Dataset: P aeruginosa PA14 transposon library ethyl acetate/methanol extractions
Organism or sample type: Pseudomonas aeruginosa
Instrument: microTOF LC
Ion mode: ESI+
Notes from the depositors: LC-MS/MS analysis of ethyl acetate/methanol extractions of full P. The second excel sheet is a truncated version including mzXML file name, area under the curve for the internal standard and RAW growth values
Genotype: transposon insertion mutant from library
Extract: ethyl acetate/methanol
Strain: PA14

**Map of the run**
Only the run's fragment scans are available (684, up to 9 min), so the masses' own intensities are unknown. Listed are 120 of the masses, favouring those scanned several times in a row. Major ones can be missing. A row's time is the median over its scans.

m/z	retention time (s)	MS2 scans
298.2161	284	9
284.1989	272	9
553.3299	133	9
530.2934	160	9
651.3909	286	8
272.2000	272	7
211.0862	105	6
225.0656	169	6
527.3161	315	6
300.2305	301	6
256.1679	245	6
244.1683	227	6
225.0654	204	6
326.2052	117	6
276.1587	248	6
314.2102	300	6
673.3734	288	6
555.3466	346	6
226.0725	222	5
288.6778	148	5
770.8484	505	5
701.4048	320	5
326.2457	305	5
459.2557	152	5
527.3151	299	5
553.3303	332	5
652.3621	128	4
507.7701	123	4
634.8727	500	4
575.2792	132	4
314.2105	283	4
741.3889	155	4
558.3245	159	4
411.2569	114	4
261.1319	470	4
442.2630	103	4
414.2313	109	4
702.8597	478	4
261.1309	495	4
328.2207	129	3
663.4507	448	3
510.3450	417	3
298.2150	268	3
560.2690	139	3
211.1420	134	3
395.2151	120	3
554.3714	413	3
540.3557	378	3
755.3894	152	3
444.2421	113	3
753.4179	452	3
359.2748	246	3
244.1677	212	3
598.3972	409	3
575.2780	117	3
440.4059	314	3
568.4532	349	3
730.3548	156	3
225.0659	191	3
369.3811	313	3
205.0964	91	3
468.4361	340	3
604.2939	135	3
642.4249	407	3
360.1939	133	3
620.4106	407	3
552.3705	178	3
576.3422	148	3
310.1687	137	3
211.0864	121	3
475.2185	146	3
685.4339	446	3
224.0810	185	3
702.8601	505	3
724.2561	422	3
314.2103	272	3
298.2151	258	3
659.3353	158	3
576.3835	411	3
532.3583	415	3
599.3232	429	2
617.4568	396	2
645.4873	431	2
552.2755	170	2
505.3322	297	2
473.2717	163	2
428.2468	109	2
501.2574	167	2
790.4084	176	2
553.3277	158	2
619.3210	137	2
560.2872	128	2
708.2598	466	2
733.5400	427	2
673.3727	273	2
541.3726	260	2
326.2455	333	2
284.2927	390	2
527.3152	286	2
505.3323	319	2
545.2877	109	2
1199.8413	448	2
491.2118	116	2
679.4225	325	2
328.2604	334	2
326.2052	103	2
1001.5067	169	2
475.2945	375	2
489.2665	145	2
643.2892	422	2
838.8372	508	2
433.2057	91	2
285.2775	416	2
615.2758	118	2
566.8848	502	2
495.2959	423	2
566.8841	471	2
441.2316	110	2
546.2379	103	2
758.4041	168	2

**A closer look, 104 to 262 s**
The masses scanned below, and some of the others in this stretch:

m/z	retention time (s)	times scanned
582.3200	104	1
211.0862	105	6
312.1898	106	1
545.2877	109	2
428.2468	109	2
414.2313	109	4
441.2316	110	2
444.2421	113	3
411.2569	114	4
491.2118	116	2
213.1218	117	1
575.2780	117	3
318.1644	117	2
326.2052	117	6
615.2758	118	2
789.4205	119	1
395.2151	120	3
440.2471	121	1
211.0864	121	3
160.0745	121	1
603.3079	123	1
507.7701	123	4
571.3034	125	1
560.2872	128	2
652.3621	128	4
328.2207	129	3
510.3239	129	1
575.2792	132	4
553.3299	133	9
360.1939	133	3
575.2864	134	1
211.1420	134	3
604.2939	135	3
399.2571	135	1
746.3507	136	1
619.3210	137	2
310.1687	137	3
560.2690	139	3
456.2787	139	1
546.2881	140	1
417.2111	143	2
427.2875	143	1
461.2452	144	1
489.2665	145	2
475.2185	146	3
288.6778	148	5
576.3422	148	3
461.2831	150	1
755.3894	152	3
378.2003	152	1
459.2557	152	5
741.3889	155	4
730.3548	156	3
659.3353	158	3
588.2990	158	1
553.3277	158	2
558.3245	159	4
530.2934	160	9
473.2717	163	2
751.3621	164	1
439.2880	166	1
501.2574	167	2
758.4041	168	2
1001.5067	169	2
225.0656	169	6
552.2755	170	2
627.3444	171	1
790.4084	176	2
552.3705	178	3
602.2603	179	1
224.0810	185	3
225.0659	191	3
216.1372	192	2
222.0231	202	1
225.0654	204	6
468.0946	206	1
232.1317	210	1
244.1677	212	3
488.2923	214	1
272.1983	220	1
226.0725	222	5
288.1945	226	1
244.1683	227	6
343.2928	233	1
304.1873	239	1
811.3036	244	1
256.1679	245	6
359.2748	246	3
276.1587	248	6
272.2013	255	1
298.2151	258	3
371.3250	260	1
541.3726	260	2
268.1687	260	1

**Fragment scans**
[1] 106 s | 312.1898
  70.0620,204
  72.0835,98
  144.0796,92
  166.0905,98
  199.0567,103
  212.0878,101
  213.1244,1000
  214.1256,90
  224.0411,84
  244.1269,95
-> Likely Val-pro-pro, CC(C)C(N)C(=O)N1CCCC1C(=O)N1CCCC1C(=O)O or a close isomer (C15H25N3O4, [M+H]+).
Peaks: 144.0796: C10H10N+ | 213.1244: C10H17N2O3+ | 244.1269: C10H18N3O4+

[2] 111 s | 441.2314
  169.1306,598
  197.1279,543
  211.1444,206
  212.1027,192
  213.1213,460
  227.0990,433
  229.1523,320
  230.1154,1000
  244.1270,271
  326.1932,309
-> C20H33N4O7+; most likely C20H32N4O7 as [M+H]+. No structure assigned. A better scan would help confirm this.
Peaks: 197.1279: C10H17N2O2+ | 211.1444: C11H19N2O2+ | 212.1027: C9H14N3O3+ | 227.0990: C5H15N4O6+ | 229.1523: C11H21N2O3+ | 244.1270: C10H18N3O4+

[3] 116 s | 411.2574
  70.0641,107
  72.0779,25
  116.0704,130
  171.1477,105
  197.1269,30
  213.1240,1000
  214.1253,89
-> Likely CC(C)C(N)C(=O)NC(C(=O)N1CCCC1C(=O)N1CCCC1C(=O)O)C(C)C or a close isomer (C20H34N4O5, [M+H]+).
Peaks: 70.0641: C4H8N+ | 116.0704: C5H10NO2+ | 171.1477: C9H19N2O+ | 213.1240: C10H17N2O3+

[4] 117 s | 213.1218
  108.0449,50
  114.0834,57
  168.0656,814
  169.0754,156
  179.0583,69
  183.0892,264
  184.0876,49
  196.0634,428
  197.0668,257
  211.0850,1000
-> Ion formula probably C10H17N2O3+. Much of the strong signal is not assigned to this ion.

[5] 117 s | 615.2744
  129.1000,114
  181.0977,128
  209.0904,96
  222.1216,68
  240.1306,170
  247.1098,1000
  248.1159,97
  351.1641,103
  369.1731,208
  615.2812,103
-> C26H43N6O9S+; most likely C26H42N6O9S as [M+H]+. No structure assigned. Class: Polypeptides.
Candidates for C26H42N6O9S [M+H]+, with the chance of each: CSCCC(NC(=O)C1CCCN1C(=O)C(CCC(=O)O)NC(=O)C(CCCCN)NC(=O)C1CCC(=O)N1)C(=O)O (in silico) 23% | other 77%
Peaks: 181.0977: C9H13N2O2+ | 240.1306: C6H18N5O5+ | 615.2812: C26H43N6O9S+ (precursor)

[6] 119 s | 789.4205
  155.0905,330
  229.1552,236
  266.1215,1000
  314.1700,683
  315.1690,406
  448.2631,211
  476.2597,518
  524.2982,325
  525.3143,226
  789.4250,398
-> Ion formula probably C36H57N10O10+. A better scan would help confirm this.
Peaks: 229.1552: C11H21N2O3+ | 789.4250: C36H57N10O10+ (precursor)

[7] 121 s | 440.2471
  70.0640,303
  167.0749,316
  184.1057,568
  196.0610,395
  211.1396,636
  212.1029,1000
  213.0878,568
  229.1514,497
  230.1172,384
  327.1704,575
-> C20H34N5O6+; most likely C20H33N5O6 as [M+H]+. No structure assigned. A better scan would help confirm this.
Peaks: 70.0640: C4H8N+ | 211.1396: C6H19N4O4+ | 212.1029: C9H14N3O3+ | 213.0878: C9H13N2O4+ | 230.1172: C14H16NO2+ | 327.1704: C19H23N2O3+

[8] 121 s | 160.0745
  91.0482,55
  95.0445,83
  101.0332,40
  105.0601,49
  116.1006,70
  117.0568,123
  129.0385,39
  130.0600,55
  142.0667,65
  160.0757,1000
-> Ion formula probably C10H10NO+. A better scan would help confirm this.

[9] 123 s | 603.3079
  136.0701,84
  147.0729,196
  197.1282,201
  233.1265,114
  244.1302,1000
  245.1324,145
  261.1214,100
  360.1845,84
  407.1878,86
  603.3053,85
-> Likely CC(C)C(N)C(=O)N1CCCC1C(=O)NC(Cc1ccc(O)cc1)C(=O)N1CCCC1C(=O)NC(CCC(N)=O)C(=O)O or a close isomer (C29H42N6O8, [M+H]+).
Peaks: 197.1282: C10H17N2O2+ | 244.1302: C10H18N3O4+

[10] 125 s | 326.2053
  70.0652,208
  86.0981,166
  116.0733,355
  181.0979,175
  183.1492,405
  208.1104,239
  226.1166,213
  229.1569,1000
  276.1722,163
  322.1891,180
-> Ion formula probably C16H28N3O4+.
Candidates for C16H27N3O4 [M+H]+, with the chance of each: Pro-Leu-Pro, CC(C)CC(NC(=O)C1CCCN1)C(=O)N1CCCC1C(=O)O 15% | Pro-Ile-Pro, CCC(C)C(NC(=O)C1CCCN1)C(=O)N1CCCC1C(=O)O 11% | Ile-Pro-Pro, CCC(C)C(N)C(=O)N1CCCC1C(=O)N1CCCC1C(=O)O 4% | Pro-Pro-Ile, CCC(C)C(NC(=O)C1CCCN1C(=O)C1CCCN1)C(=O)O 4% | other 66%
Peaks: 70.0652: C4H8N+ | 86.0981: C5H12N+ | 181.0979: C9H13N2O2+ | 183.1492: C10H19N2O+ | 226.1166: C10H16N3O3+ | 276.1722: C15H22N3O2+

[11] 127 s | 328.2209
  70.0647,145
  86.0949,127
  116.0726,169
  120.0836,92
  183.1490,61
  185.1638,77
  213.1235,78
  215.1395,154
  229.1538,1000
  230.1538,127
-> C16H30N3O4+; most likely C16H29N3O4 as [M+H]+. No structure assigned.
Candidates for C16H29N3O4 [M+H]+, with the chance of each: Diprotin B, CC(C)CC(NC(=O)C1CCCN1C(=O)C(N)C(C)C)C(=O)O 14% | CCC(C)C(NC(=O)C1CCCN1C(=O)C(N)C(C)C)C(=O)O 10% | other 76%
Peaks: 70.0647: C4H8N+ | 86.0949: C5H12N+ | 183.1490: C10H19N2O+ | 185.1638: C10H21N2O+ | 213.1235: C10H17N2O3+ | 215.1395: C10H19N2O3+ | 229.1538: C11H21N2O3+ | 230.1538: C15H20NO+

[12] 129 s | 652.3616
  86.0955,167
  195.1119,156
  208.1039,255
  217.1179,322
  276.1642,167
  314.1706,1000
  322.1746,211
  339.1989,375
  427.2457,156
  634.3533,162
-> C30H50N7O9+; most likely C30H49N7O9 as [M+H]+. No structure assigned. A better scan would help confirm this.
Candidates for C30H49N7O9 [M+H]+, with the chance of each: CC(C)CC(NC(=O)C1CCCN1C(=O)C(N)CCC(N)=O)C(=O)N1CCCC1C(=O)N1CCCC1C(=O)NC(C(=O)O)C(C)O (in silico) 11% | other 89%
Peaks: 86.0955: C5H12N+ | 195.1119: C10H15N2O2+ | 208.1039: C5H14N5O4+ | 276.1642: C10H22N5O4+ | 634.3533: C30H48N7O8+

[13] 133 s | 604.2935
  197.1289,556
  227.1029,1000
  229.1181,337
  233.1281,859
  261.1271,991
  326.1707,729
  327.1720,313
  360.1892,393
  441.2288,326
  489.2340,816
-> Likely beta-casochemotide-1, CC(C)C(NC(=O)C1CCCN1C(=O)C(N)Cc1ccc(O)cc1)C(=O)NC(CCC(=O)O)C(=O)N1CCCC1C(=O)O or a close isomer (C29H41N5O9, [M+H]+).
Peaks: 197.1289: C10H17N2O2+ | 227.1029: C10H15N2O4+ | 229.1181: C10H17N2O4+ | 233.1281: C13H17N2O2+ | 261.1271: C19H17O+ | 489.2340: C24H33N4O7+

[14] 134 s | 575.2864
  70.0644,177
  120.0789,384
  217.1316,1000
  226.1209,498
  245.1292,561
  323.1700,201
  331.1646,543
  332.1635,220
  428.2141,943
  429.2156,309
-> [M+H]+ of C27H38N6O8; a weak lead is NC(=O)CCC(NC(=O)C1CCCN1C(=O)C1CCCN1C(=O)C(N)Cc1ccccc1)C(=O)NC(CO)C(=O)O or something close to it. A better scan would help confirm this.
Peaks: 70.0644: C4H8N+ | 120.0789: C8H10N+ | 245.1292: C14H17N2O2+

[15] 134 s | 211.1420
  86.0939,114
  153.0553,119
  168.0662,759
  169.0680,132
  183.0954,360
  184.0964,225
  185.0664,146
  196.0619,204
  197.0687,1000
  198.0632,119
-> Ion formula probably C6H19N4O4+. May be an in-source fragment. Much of the strong signal is not assigned to this ion.

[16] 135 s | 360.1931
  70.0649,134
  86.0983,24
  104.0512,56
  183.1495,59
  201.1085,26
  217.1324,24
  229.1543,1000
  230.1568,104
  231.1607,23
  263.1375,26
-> C16H30N3O4S+; most likely C16H29N3O4S as [M+H]+. No structure assigned.
Candidates for C16H29N3O4S [M+H]+, with the chance of each: Met-Pro-Ile, CCC(C)C(NC(=O)C1CCCN1C(=O)C(N)CCSC)C(=O)O 26% | Met-Pro-Leu, CSCCC(N)C(=O)N1CCCC1C(=O)NC(CC(C)C)C(=O)O 21% | other 53%
Peaks: 70.0649: C4H8N+ | 183.1495: C10H19N2O+ | 229.1543: C11H21N2O3+

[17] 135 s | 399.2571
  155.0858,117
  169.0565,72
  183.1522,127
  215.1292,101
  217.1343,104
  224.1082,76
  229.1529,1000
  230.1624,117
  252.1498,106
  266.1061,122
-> Ion formula probably C19H35N4O5+.
Candidates for C19H34N4O5 [M+H]+, with the chance of each: CCC(C)C(NC(=O)C1CCCN1C(=O)C(NC(=O)C(C)N)C(C)C)C(=O)O 20% | other 80%
Peaks: 155.0858: C12H11+ | 217.1343: C13H17N2O+ | 229.1529: C11H21N2O3+ | 252.1498: C16H18N3+

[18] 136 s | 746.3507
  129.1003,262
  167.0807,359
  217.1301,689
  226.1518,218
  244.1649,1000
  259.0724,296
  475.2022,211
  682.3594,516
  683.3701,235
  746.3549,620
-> C35H52N7O9S+; most likely C35H51N7O9S as [M+H]+. No structure assigned. A better scan would help confirm this.
Candidates for C35H51N7O9S [M+H]+, with the chance of each: CS(=O)CCC(NC(=O)C1CCC(=O)N1)C(=O)N1CCCC1C(=O)NC(Cc1ccccc1)C(=O)N1CCCC1C(=O)NC(CCCCN)C(=O)O (in silico) 16% | other 84%
Peaks: 167.0807: C8H11N2O2+ | 217.1301: C8H17N4O3+ | 226.1518: C6H20N5O4+ | 244.1649: C11H22N3O3+ | 683.3701: C35H51N6O8+ | 746.3549: C35H52N7O9S+ (precursor)

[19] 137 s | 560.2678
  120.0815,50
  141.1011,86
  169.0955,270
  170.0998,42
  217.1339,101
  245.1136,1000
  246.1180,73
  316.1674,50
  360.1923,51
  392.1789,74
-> Likely CC(N)C(=O)N1CCCC1C(=O)NC(Cc1ccccc1)C(=O)N1CCCC1C(=O)NC(CCC(=O)O)C(=O)O or a close isomer (C27H37N5O8, [M+H]+).
Peaks: 120.0815: C8H10N+ | 141.1011: C7H13N2O+ | 217.1339: C13H17N2O+ | 245.1136: C10H17N2O5+

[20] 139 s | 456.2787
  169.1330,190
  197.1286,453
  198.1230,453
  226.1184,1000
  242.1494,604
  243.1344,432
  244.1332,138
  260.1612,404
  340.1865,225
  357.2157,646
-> C21H38N5O6+; most likely C21H37N5O6 as [M+H]+. No structure assigned. A better scan would help confirm this.
Candidates for C21H37N5O6 [M+H]+, with the chance of each: CC(C)CC(NC(=O)C(CCC(N)=O)NC(=O)C1CCCN1C(=O)C(N)C(C)C)C(=O)O (in silico) 11% | CCC(C)C(NC(=O)C(CCC(N)=O)NC(=O)C1CCCN1C(=O)C(N)C(C)C)C(=O)O (in silico) 4% | other 85%
Peaks: 169.1330: C9H17N2O+ | 197.1286: C10H17N2O2+ | 198.1230: C9H16N3O2+ | 226.1184: C10H16N3O3+ | 242.1494: C11H20N3O3+ | 243.1344: C11H19N2O4+ | 244.1332: C15H18NO2+ | 260.1612: C11H22N3O4+ | 340.1865: C16H26N3O5+

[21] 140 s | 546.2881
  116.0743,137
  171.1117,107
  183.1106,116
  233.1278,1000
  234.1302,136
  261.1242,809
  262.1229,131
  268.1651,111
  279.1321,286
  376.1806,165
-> [M+H]+ of C27H39N5O7; a weak lead is CC(N)C(=O)NC(C(=O)N1CCCC1C(=O)NC(Cc1ccc(O)cc1)C(=O)N1CCCC1C(=O)O)C(C)C or something close to it.
Peaks: 171.1117: C8H15N2O2+ | 233.1278: C13H17N2O2+ | 261.1242: C14H17N2O3+ | 262.1229: C18H16NO+ | 268.1651: C13H22N3O3+ | 376.1806: C14H26N5O7+

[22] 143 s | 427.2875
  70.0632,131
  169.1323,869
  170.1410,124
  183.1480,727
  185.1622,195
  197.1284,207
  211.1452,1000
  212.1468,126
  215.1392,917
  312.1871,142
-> C21H39N4O5+; most likely C21H38N4O5 as [M+H]+. No structure assigned.
Candidates for C21H38N4O5 [M+H]+, with the chance of each: CC(C)CC(NC(=O)C(N)C(C)C)C(=O)N1CCCC1C(=O)NC(C(=O)O)C(C)C 23% | CCC(C)C(NC(=O)C(N)C(C)C)C(=O)N1CCCC1C(=O)NC(C(=O)O)C(C)C (in silico) 9% | other 68%
Peaks: 169.1323: C9H17N2O+ | 183.1480: C10H19N2O+ | 197.1284: C10H17N2O2+ | 211.1452: C11H19N2O2+ | 215.1392: C10H19N2O3+

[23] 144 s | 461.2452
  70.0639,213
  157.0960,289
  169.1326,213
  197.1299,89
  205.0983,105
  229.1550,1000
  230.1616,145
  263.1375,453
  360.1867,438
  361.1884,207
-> C20H37N4O6S+; most likely C20H36N4O6S as [M+H]+. No structure assigned. A better scan would help confirm this.
Candidates for C20H36N4O6S [M+H]+, with the chance of each: CCC(C)C(NC(=O)C1CCCN1C(=O)C(CCSC)NC(=O)C(N)C(C)O)C(=O)O (in silico) 9% | CSCCC(NC(=O)C(N)C(C)O)C(=O)N1CCCC1C(=O)NC(CC(C)C)C(=O)O (in silico) 4% | other 87%
Peaks: 70.0639: C4H8N+ | 157.0960: C7H13N2O2+ | 169.1326: C9H17N2O+ | 197.1299: C10H17N2O2+ | 229.1550: C11H21N2O3+ | 360.1867: C17H30NO5S+

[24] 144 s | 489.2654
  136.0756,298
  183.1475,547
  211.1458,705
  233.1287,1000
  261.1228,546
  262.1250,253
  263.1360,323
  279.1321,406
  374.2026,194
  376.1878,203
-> [M+H]+ of C25H36N4O6; a weak lead is CC(C)CC(N)C(=O)N1CCCC1C(=O)NC(Cc1ccc(O)cc1)C(=O)N1CCCC1C(=O)O or something close to it. Class: Polypeptides.
Candidates for C25H36N4O6 [M+H]+, with the chance of each: CC(C)CC(N)C(=O)N1CCCC1C(=O)NC(Cc1ccc(O)cc1)C(=O)N1CCCC1C(=O)O 34% | CCC(C)C(N)C(=O)N1CCCC1C(=O)NC(Cc1ccc(O)cc1)C(=O)N1CCCC1C(=O)O (in silico) 6% | other 60%
Peaks: 136.0756: C8H10NO+ | 183.1475: C10H19N2O+ | 233.1287: C13H17N2O2+ | 261.1228: C14H17N2O3+

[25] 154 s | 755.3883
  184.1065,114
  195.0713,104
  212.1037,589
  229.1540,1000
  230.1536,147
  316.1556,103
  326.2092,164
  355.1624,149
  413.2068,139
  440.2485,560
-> Ion formula probably C33H55N8O12+. A better scan would help confirm this.
Peaks: 195.0713: C4H11N4O5+ | 212.1037: C9H14N3O3+ | 230.1536: C15H20NO+

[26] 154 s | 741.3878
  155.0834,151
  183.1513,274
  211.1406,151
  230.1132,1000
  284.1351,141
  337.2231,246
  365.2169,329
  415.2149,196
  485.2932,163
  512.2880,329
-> Ion formula probably C36H53N8O9+. A better scan would help confirm this.
Candidates for C36H52N8O9 [M+H]+, with the chance of each: CCC(C)C(NC(=O)C1CCCN1C(=O)CNC(=O)C1CCCN1C(=O)C(N)Cc1ccccc1)C(=O)N1CCCC1C(=O)NC(CC(N)=O)C(=O)O 34% | other 66%
Peaks: 155.0834: C7H11N2O2+ | 183.1513: C10H19N2O+

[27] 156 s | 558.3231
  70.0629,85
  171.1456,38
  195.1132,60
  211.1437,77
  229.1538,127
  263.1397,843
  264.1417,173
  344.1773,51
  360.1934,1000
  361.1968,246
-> Likely CC(C)C(N)C(=O)NC(C(=O)N1CCCC1C(=O)N1CCCC1C(=O)NC(Cc1ccccc1)C(=O)O)C(C)C or a close isomer (C29H43N5O6, [M+H]+).
Peaks: 195.1132: C10H15N2O2+ | 211.1437: C11H19N2O2+ | 229.1538: C11H21N2O3+ | 263.1397: C14H19N2O3+ | 360.1934: C19H26N3O4+

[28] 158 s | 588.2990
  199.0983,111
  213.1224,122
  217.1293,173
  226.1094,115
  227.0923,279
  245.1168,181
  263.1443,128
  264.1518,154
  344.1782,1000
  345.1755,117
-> C29H42N5O8+; most likely C29H41N5O8 as [M+H]+. No structure assigned. A better scan would help confirm this.
Peaks: 213.1224: C10H17N2O3+ | 217.1293: C8H17N4O3+ | 245.1168: C15H17O3+ | 263.1443: C19H19O+ | 264.1518: C17H18N3+ | 345.1755: C14H25N4O6+

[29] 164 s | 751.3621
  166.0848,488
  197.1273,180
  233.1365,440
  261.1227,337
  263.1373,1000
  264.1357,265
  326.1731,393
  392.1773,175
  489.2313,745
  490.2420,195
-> Ion formula probably C38H51N6O10+. A better scan would help confirm this.
Candidates for C38H50N6O10 [M+H]+, with the chance of each: CC(C)C(NC(=O)C1CCCN1C(=O)C(N)Cc1ccc(O)cc1)C(=O)NC(CCC(=O)O)C(=O)N1CCCC1C(=O)NC(Cc1ccccc1)C(=O)O 35% | other 65%
Peaks: 197.1273: C10H17N2O2+ | 261.1227: C14H17N2O3+

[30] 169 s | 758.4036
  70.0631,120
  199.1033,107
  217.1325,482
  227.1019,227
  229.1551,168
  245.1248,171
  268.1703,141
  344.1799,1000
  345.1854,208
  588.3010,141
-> C37H56N7O10+; most likely C37H55N7O10 as [M+H]+. No structure assigned. A better scan would help confirm this.
Candidates for C37H55N7O10 [M+H]+, with the chance of each: CC(NC(=O)C(N)C(C)C)C(=O)N1CCCC1C(=O)NC(Cc1ccccc1)C(=O)N1CCCC1C(=O)NC(CCC(=O)O)C(=O)NC(C(=O)O)C(C)C (in silico) 16% | other 84%
Peaks: 199.1033: C4H15N4O5+ | 217.1325: C13H17N2O+ | 229.1551: C11H21N2O3+ | 245.1248: C9H17N4O4+

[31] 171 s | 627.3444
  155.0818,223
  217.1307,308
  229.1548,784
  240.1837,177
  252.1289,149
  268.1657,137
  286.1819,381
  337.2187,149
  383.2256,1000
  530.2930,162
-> Ion formula probably C32H47N6O7+.
Candidates for C32H46N6O7 [M+H]+, with the chance of each: Isoleucine, L-prolyl-phenylalanyl-prolylglycyl-prolyl-, CCC(C)C(NC(=O)C1CCCN1C(=O)CNC(=O)C1CCCN1C(=O)C(Cc1ccccc1)NC(=O)C1CCCN1)C(=O)O 39% | other 61%
Peaks: 155.0818: C7H11N2O2+ | 217.1307: C8H17N4O3+ | 229.1548: C11H21N2O3+ | 240.1837: C11H22N5O+ | 252.1289: C7H18N5O5+ | 268.1657: C13H22N3O3+ | 286.1819: C18H24NO2+ | 530.2930: C27H40N5O6+

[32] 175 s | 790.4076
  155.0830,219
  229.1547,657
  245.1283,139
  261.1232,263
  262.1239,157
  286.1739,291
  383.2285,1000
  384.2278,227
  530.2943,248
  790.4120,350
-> [M+H]+ of C41H55N7O9; a weak lead is CCC(C)C(NC(=O)C1CCCN1C(=O)CNC(=O)C1CCCN1C(=O)C(Cc1ccccc1)NC(=O)C1CCCN1C(=O)C(N)Cc1ccc(O)cc1)C(=O)O or something close to it.
Peaks: 155.0830: C7H11N2O2+ | 229.1547: C11H21N2O3+ | 245.1283: C14H17N2O2+ | 261.1232: C14H17N2O3+ | 790.4120: C41H56N7O9+ (precursor)

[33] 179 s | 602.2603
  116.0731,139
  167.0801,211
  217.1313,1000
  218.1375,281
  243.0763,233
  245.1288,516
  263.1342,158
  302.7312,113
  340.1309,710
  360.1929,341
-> Ion formula probably C29H40N5O7S+. A better scan would help confirm this.
Candidates for C29H39N5O7S [M+H]+, with the chance of each: CSCCC(NC(=O)C1CCC(=O)N1)C(=O)N1CCCC1C(=O)NC(Cc1ccccc1)C(=O)N1CCCC1C(=O)O (in silico) 14% | other 86%
Peaks: 245.1288: C14H17N2O2+

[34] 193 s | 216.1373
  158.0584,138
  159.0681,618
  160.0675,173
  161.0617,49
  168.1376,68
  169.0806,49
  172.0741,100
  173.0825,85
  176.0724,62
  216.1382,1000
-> [M+H]+ of C14H17NO; best candidate, uncertain: Pseudane V, CCCCCc1cc(=O)c2ccccc2[nH]1. Class: Quinolines and derivatives.
Candidates for C14H17NO [M+H]+, with the chance of each: Pseudane V, CCCCCc1cc(=O)c2ccccc2[nH]1 53% | 2-isopentylquinoline-4-one, CC(C)CCc1cc(=O)c2ccccc2[nH]1 10% | other 37%
Peaks: 158.0584: C10H8NO+ | 172.0741: C11H10NO+ | 216.1382: C14H18NO+ (precursor)

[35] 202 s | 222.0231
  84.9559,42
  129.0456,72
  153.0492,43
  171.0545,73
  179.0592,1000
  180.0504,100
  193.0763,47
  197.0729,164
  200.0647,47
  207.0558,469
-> Likely calcium adduct ion: CaC9H12NOS+.

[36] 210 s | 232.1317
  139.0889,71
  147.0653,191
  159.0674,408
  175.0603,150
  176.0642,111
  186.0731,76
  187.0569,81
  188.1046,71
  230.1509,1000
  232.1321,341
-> Ion formula probably C14H18NO2+. A better scan would help confirm this. Much of the strong signal is not assigned to this ion.

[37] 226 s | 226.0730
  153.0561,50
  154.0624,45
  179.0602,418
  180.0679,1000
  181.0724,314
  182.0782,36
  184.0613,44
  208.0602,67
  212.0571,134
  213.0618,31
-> Likely calcium adduct ion: CaC6H18O6+. A better scan would help confirm this.

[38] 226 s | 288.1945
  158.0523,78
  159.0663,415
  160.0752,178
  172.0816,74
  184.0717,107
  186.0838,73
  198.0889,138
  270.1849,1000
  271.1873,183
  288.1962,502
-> Ion formula probably C18H26NO2+. A better scan would help confirm this.
Peaks: 160.0752: C10H10NO+ | 270.1849: C18H24NO+ | 288.1962: C18H26NO2+ (precursor)

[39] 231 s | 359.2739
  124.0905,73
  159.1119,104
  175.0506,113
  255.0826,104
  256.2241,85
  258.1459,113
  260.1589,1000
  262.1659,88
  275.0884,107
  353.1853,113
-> Ion formula probably C22H35N2O2+. A better scan would help confirm this. Much of the strong signal is not assigned to this ion.

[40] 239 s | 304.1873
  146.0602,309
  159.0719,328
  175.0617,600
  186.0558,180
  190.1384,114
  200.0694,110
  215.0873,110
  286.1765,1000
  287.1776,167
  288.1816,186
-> Ion formula C18H26NO3+; adduct and structure open.

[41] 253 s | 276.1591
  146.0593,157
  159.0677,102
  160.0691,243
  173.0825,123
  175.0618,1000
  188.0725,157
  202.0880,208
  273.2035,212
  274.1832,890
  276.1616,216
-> C16H22NO3+; most likely C16H21NO3 as [M+H]+. No structure assigned. Class: Quinolines and derivatives. A better scan would help confirm this.
Candidates, with the chance of each: 2-heptyl-1,3-dihydroxyquinolin-4-one, CCCCCCCc1c(O)c(=O)c2ccccc2n1O as [M+H]+ 13% | 1-hydroxy-2-(7-hydroxyheptyl)quinolin-1-ium-4-ol, OCCCCCCCc1cc(O)c2ccccc2[n+]1O as [M+H]+ 10% | 3-hydroxy-2-(7-hydroxyheptyl)-1H-quinolin-4-one, OCCCCCCCc1nc2ccccc2c(O)c1O as [M+H]+ (in silico) 9% | other 68%
Peaks: 146.0593: C9H8NO+ | 188.0725: C11H10NO2+ | 202.0880: C12H12NO2+ | 276.1616: C16H22NO3+ (precursor)

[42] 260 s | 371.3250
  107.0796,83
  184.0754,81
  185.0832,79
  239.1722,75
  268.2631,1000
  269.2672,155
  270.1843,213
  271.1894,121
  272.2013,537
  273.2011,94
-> Ion formula probably C21H43N2O3+. Much of the strong signal is not assigned to this ion.

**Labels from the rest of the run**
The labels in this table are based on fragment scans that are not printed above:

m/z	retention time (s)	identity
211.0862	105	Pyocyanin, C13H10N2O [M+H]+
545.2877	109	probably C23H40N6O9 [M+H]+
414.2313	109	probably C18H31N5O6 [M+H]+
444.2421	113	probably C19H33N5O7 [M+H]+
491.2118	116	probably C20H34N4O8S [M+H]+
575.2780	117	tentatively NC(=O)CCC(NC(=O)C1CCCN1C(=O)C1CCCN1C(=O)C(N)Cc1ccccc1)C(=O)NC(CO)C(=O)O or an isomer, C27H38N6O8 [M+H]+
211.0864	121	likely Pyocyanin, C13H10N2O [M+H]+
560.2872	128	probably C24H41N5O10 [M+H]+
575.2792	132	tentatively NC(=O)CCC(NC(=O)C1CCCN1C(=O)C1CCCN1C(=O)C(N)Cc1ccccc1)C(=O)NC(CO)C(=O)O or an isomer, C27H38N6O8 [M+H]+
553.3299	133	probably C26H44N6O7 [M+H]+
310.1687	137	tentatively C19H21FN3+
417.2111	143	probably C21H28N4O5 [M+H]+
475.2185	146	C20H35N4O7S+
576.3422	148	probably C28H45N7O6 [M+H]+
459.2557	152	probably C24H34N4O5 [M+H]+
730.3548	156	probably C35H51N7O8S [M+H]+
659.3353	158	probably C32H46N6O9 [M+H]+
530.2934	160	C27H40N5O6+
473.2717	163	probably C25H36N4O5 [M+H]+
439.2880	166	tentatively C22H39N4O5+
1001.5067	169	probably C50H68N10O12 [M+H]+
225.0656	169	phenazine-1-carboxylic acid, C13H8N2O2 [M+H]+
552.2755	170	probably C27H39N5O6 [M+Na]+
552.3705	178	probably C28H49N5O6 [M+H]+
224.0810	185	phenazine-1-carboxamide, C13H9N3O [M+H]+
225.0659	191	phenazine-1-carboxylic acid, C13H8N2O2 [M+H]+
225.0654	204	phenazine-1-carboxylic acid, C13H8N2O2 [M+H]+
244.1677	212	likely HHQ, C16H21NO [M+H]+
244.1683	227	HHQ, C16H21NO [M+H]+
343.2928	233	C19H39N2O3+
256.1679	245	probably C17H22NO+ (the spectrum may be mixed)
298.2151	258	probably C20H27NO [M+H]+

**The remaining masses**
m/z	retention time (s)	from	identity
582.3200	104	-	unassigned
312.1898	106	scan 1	likely Val-pro-pro or an isomer, C15H25N3O4 [M+H]+
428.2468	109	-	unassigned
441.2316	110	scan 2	probably C20H32N4O7 [M+H]+
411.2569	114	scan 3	likely CC(C)C(N)C(=O)NC(C(=O)N1CCCC1C(=O)N1CCCC1C(=O)O)C(C)C or an isomer, C20H34N4O5 [M+H]+
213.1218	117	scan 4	tentatively C10H17N2O3+ (the spectrum may be mixed)
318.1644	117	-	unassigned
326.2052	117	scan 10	tentatively C16H28N3O4+
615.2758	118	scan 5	probably C26H42N6O9S [M+H]+
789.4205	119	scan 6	tentatively C36H57N10O10+
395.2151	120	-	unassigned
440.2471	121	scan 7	probably C20H33N5O6 [M+H]+
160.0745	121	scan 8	tentatively C10H10NO+
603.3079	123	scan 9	likely CC(C)C(N)C(=O)N1CCCC1C(=O)NC(Cc1ccc(O)cc1)C(=O)N1CCCC1C(=O)NC(CCC(N)=O)C(=O)O or an isomer, C29H42N6O8 [M+H]+
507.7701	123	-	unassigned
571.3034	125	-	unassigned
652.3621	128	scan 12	probably C30H49N7O9 [M+H]+
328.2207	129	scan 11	probably C16H29N3O4 [M+H]+
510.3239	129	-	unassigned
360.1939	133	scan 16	probably C16H29N3O4S [M+H]+
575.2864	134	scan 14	tentatively NC(=O)CCC(NC(=O)C1CCCN1C(=O)C1CCCN1C(=O)C(N)Cc1ccccc1)C(=O)NC(CO)C(=O)O or an isomer, C27H38N6O8 [M+H]+
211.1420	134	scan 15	tentatively C6H19N4O4+ (the spectrum may be mixed)
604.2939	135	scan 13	likely beta-casochemotide-1 or an isomer, C29H41N5O9 [M+H]+
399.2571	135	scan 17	tentatively C19H35N4O5+
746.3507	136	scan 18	probably C35H51N7O9S [M+H]+
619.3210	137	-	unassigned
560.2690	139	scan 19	likely CC(N)C(=O)N1CCCC1C(=O)NC(Cc1ccccc1)C(=O)N1CCCC1C(=O)NC(CCC(=O)O)C(=O)O or an isomer, C27H37N5O8 [M+H]+
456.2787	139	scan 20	probably C21H37N5O6 [M+H]+
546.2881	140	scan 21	tentatively CC(N)C(=O)NC(C(=O)N1CCCC1C(=O)NC(Cc1ccc(O)cc1)C(=O)N1CCCC1C(=O)O)C(C)C or an isomer, C27H39N5O7 [M+H]+
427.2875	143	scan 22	probably C21H38N4O5 [M+H]+
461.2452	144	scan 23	probably C20H36N4O6S [M+H]+
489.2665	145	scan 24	tentatively CC(C)CC(N)C(=O)N1CCCC1C(=O)NC(Cc1ccc(O)cc1)C(=O)N1CCCC1C(=O)O or an isomer, C25H36N4O6 [M+H]+
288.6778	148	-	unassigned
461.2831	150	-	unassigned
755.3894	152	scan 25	tentatively C33H55N8O12+
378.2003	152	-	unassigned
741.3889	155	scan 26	tentatively C36H53N8O9+
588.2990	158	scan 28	probably C29H41N5O8 [M+H]+
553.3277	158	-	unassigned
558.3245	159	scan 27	likely CC(C)C(N)C(=O)NC(C(=O)N1CCCC1C(=O)N1CCCC1C(=O)NC(Cc1ccccc1)C(=O)O)C(C)C or an isomer, C29H43N5O6 [M+H]+
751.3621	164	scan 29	tentatively C38H51N6O10+
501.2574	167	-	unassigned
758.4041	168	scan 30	probably C37H55N7O10 [M+H]+
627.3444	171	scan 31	tentatively C32H47N6O7+
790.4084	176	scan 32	tentatively CCC(C)C(NC(=O)C1CCCN1C(=O)CNC(=O)C1CCCN1C(=O)C(Cc1ccccc1)NC(=O)C1CCCN1C(=O)C(N)Cc1ccc(O)cc1)C(=O)O or an isomer, C41H55N7O9 [M+H]+
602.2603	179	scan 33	tentatively C29H40N5O7S+
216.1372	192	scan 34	tentatively Pseudane V, C14H17NO [M+H]+
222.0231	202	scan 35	probably a calcium adduct ion
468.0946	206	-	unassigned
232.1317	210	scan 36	tentatively C14H18NO2+ (the spectrum may be mixed)
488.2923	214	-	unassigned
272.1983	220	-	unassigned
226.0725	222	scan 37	probably a calcium adduct ion
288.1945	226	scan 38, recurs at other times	tentatively C18H26NO2+ (perhaps background, or a peak's tail)
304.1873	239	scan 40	probably C18H26NO3+
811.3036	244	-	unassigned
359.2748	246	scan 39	tentatively C22H35N2O2+ (the spectrum may be mixed)
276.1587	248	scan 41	probably C16H21NO3 [M+H]+
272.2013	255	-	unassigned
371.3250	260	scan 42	tentatively C21H43N2O3+ (the spectrum may be mixed)
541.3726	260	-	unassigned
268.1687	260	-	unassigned